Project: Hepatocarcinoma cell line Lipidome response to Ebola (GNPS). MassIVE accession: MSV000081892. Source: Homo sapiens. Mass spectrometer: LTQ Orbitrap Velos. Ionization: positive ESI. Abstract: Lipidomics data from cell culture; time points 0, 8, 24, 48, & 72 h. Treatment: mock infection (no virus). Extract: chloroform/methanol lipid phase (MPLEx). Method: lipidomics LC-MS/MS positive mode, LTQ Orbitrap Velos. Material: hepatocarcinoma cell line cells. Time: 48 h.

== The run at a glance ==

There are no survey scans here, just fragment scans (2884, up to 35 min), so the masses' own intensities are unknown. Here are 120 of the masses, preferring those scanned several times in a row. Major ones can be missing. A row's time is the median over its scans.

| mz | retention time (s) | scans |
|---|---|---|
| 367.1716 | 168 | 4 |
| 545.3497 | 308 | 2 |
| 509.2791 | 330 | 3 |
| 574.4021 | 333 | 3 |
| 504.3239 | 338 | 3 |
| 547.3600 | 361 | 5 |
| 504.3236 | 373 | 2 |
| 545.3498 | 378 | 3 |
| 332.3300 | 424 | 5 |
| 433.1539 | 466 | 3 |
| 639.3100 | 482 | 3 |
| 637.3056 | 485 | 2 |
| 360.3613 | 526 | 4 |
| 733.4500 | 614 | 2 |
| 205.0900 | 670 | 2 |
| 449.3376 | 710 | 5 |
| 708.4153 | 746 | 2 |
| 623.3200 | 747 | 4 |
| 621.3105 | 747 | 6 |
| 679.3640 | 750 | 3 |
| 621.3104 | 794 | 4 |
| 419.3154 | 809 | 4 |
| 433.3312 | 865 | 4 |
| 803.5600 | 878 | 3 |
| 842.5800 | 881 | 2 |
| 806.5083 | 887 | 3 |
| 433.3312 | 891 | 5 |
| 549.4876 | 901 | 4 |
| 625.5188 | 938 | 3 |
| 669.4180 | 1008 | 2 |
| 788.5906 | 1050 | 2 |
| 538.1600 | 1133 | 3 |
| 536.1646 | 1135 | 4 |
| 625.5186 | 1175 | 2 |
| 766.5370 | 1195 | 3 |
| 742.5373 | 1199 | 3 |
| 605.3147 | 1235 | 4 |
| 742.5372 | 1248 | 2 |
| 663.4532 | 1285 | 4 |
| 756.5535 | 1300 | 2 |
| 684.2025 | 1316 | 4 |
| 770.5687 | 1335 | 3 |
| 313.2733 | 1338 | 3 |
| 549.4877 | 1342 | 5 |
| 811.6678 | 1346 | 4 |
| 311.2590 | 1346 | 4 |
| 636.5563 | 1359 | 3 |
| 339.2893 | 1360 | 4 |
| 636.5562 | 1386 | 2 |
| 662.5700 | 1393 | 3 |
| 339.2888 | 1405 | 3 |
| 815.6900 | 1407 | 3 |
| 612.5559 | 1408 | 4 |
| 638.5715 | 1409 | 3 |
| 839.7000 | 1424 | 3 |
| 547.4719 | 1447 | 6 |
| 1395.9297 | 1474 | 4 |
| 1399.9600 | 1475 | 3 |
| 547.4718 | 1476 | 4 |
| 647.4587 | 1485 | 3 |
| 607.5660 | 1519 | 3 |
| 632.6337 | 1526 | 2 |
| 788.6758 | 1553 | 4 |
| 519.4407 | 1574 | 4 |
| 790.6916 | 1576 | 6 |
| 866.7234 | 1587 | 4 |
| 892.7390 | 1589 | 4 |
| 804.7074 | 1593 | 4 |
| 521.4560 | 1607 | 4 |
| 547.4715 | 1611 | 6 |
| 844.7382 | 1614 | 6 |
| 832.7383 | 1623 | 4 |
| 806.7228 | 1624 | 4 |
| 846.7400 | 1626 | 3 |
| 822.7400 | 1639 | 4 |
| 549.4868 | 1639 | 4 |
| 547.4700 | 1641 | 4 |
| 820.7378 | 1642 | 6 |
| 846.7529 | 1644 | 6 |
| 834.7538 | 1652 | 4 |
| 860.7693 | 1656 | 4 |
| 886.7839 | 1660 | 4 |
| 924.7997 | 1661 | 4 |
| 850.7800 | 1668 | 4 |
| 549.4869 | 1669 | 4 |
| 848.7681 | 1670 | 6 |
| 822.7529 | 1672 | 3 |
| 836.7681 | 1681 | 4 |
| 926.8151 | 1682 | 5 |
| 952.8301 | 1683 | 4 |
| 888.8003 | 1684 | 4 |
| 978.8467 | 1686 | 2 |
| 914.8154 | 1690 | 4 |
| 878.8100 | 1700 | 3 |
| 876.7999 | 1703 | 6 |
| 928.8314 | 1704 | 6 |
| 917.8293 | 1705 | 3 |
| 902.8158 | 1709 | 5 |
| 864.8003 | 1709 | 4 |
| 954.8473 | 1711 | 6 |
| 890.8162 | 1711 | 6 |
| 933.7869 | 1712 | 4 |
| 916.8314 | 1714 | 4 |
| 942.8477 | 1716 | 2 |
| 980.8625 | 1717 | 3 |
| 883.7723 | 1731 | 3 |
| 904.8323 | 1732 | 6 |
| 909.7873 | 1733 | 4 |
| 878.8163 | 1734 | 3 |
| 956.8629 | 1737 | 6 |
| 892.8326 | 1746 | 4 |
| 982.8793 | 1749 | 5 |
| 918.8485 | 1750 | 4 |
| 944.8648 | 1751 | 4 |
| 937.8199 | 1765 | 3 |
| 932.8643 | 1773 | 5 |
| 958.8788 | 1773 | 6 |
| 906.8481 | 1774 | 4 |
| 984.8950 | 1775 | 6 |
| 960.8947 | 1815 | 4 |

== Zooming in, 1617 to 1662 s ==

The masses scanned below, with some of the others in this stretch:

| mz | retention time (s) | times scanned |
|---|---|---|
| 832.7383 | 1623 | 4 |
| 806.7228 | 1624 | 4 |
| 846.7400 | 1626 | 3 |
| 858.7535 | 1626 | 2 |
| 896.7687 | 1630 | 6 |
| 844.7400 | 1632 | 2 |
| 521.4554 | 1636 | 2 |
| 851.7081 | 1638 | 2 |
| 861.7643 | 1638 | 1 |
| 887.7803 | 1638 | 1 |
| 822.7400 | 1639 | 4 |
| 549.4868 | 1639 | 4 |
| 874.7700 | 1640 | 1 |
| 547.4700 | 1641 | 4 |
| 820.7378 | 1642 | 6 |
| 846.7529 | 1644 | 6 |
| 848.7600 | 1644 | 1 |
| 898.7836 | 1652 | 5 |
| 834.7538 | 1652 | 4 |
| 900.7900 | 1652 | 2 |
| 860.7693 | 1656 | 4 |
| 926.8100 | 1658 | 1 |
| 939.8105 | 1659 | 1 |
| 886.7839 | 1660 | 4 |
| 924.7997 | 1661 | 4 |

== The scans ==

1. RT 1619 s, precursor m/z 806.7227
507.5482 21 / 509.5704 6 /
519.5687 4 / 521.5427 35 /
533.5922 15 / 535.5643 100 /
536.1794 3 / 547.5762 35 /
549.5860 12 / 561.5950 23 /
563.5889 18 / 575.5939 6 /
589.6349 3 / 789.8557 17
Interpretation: Best ion formula, uncertain: C50H96NO6+. A better scan would help confirm this.

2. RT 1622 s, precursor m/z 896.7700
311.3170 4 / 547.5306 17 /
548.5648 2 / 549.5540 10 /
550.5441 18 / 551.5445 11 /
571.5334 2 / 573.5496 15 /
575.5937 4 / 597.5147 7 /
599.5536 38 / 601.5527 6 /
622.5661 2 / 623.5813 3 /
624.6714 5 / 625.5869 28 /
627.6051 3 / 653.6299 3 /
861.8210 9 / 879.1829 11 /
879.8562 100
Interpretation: Best ion formula, uncertain: C57H102NO6+.

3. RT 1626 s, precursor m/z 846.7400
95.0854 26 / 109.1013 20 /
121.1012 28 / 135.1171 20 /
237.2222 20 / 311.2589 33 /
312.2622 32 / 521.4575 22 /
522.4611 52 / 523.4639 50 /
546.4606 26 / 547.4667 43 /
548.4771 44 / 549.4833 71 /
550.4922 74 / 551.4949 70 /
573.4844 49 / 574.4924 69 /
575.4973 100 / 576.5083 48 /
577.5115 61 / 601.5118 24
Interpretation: By mass alone: 135.1171 C10H15+, 121.1012 C9H13+, 109.1013 C8H13+, 95.0854 C7H11+.

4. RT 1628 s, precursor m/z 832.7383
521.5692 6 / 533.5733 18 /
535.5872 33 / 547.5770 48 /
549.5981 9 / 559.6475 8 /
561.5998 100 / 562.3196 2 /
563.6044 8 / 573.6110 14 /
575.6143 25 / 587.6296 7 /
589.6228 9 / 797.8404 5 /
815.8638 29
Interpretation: Best ion formula, uncertain: C52H98NO6+.

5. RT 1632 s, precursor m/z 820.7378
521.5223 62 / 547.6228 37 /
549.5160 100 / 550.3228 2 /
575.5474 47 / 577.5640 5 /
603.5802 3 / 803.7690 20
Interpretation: Best ion formula, uncertain: C51H98NO6+. A better scan would help confirm this.

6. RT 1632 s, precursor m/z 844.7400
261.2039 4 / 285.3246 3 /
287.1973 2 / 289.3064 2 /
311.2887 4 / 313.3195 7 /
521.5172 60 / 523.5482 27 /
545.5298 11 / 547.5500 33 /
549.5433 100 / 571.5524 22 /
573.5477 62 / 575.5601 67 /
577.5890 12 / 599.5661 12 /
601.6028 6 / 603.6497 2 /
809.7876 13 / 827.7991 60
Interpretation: Best ion formula, uncertain: C53H98NO6+. A better scan would help confirm this.

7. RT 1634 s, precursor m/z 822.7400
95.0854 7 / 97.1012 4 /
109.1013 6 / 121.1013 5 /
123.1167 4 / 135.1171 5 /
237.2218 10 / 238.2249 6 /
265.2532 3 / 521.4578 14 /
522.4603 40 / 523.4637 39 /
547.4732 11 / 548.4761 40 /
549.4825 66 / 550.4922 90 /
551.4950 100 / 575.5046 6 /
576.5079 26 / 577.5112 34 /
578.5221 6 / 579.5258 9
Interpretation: By mass alone: 135.1171 C10H15+, 121.1013 C9H13+, 109.1013 C8H13+, 95.0854 C7H11+.

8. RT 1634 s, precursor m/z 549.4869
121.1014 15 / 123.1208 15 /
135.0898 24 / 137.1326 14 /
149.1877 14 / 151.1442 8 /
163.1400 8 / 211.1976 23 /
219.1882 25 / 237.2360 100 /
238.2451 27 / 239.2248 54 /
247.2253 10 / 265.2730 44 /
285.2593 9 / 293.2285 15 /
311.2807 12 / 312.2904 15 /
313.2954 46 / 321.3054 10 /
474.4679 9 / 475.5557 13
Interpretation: Best ion formula, uncertain: C35H65O4+. A better scan would help confirm this. Some main peaks are unassigned, so the spectrum may be mixed.

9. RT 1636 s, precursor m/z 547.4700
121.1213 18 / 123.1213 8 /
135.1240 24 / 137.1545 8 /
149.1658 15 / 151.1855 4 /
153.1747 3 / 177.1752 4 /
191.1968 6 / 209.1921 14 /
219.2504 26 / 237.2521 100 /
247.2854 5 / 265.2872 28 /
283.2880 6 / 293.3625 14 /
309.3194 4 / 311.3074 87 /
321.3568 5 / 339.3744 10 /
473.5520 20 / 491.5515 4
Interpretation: Composition C35H63O4+; not identified further. A better scan would help confirm this. Some main peaks are unassigned, so the spectrum may be mixed.

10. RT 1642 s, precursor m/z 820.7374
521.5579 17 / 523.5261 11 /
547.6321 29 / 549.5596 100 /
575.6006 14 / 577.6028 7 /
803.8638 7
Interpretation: Likely formula C51H94O6 ([M+NH4]+, ion C51H98NO6+). Confidence 0.92. Class: Glycerolipids. A better scan would help confirm this.
Peak assignments: m/z 549.5596 C37H73O2+

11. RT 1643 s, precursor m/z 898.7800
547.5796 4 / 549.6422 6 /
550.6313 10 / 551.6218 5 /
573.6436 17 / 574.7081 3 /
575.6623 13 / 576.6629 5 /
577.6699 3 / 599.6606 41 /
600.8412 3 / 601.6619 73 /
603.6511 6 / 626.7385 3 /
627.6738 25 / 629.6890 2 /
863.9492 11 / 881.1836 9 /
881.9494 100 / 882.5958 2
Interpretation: Best ion formula, uncertain: C57H104NO6+. A better scan would help confirm this.

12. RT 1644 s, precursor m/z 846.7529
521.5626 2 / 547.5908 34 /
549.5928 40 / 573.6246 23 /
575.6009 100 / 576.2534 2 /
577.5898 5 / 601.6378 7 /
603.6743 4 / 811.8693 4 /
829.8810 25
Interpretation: Composition C53H100NO6+; not identified further. A better scan would help confirm this.

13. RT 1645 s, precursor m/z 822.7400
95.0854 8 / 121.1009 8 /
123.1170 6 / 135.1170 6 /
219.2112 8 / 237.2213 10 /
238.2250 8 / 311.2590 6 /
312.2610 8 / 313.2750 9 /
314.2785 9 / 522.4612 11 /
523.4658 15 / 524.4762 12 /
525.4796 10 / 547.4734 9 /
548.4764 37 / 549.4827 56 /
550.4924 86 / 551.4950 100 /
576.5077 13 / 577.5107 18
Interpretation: By mass alone: 135.1170 C10H15+, 123.1170 C9H15+, 121.1009 C9H13+, 95.0854 C7H11+.

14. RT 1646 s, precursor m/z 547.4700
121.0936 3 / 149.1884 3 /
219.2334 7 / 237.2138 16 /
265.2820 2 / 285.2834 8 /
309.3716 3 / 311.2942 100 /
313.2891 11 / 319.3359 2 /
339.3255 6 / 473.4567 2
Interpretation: Likely formula C35H64O5 ([M+H-H2O]+, ion C35H63O4+). Confidence 0.86. Class: Glycerolipids. A better scan would help confirm this.
Peak assignments: m/z 311.2942 C20H39O2+; m/z 313.2891 C23H37+; m/z 339.3255 C22H43O2+

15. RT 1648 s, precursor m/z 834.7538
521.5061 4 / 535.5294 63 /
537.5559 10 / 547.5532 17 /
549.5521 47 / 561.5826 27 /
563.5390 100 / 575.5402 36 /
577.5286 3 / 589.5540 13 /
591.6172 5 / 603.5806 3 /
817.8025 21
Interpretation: Composition C52H100NO6+; not identified further. Confidence 0.97. Class: Glycerolipids. A better scan would help confirm this.
Peak assignments: m/z 563.5390 C37H71O3+; m/z 575.5402 C38H71O3+; m/z 589.5540 C39H73O3+

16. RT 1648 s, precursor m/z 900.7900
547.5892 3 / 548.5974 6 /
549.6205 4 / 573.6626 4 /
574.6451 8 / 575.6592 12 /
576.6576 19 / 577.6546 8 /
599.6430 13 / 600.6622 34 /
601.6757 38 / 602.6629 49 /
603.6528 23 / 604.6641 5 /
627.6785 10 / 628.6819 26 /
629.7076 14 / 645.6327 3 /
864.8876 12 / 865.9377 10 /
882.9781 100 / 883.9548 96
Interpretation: Best ion formula, uncertain: C57H104NO6+. The selected precursor is its M+2 isotope peak.

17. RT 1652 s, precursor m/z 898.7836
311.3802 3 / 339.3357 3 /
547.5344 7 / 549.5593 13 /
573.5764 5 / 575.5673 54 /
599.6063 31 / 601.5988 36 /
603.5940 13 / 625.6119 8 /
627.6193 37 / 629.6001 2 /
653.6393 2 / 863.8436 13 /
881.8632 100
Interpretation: Best ion formula, uncertain: C57H104NO6+. A better scan would help confirm this.

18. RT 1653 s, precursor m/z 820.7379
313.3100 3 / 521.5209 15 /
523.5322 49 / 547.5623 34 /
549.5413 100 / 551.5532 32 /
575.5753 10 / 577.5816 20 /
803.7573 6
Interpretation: Composition C51H98NO6+; not identified further. A better scan would help confirm this.

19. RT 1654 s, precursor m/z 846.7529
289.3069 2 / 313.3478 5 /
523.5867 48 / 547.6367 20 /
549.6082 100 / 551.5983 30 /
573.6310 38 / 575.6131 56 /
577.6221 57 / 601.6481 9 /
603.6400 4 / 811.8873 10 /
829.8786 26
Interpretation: Composition C53H100NO6+; not identified further. A better scan would help confirm this.

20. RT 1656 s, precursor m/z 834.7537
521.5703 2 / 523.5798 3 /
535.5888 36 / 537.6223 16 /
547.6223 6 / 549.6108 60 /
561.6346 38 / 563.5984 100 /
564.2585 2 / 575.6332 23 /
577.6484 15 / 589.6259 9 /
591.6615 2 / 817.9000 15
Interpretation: Composition C52H100NO6+; not identified further. A better scan would help confirm this.

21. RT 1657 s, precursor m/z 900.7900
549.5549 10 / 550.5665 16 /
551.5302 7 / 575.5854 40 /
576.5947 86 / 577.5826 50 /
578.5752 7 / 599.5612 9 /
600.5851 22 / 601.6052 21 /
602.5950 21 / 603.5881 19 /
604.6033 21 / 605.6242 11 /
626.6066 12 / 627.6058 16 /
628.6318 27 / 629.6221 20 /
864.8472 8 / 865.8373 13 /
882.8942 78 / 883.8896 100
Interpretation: Best ion formula, uncertain: C57H104NO6+. The selected precursor is its M+2 isotope peak.

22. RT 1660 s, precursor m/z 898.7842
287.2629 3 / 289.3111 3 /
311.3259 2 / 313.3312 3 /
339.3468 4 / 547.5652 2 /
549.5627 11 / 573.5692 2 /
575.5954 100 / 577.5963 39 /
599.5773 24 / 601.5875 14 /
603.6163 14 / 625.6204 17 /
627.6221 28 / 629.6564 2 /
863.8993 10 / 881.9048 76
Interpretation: Best ion formula, uncertain: C57H104NO6+.

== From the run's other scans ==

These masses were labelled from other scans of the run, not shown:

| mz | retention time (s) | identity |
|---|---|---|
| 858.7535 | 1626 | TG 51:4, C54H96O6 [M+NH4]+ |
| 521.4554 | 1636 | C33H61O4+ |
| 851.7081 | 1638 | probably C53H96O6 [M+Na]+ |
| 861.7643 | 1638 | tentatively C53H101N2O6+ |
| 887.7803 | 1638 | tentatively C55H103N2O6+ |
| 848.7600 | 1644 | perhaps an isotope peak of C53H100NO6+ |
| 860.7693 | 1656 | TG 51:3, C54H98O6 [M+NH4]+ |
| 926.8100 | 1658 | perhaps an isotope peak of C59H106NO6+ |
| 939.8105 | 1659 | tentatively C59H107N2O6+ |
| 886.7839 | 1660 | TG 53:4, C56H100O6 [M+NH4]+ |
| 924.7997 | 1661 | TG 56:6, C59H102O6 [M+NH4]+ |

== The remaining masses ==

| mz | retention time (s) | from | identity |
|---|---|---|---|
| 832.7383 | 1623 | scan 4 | tentatively C52H98NO6+ |
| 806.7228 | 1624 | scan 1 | tentatively C50H96NO6+ |
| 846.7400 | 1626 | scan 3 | not assigned |
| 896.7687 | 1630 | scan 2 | tentatively C57H102NO6+ |
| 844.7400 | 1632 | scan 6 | tentatively C53H98NO6+ |
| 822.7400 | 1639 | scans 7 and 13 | not assigned |
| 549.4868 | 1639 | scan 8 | tentatively C35H65O4+ (the spectrum may be mixed) |
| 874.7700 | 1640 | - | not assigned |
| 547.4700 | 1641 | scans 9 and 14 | probably C35H64O5 [M+H-H2O]+ |
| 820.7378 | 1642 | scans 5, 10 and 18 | probably C51H94O6 [M+NH4]+ |
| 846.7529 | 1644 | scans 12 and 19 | probably C53H100NO6+ |
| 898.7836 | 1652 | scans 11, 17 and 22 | tentatively C57H104NO6+ |
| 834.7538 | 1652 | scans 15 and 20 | probably C52H100NO6+ |
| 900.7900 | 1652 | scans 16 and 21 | perhaps an isotope peak of C57H104NO6+ |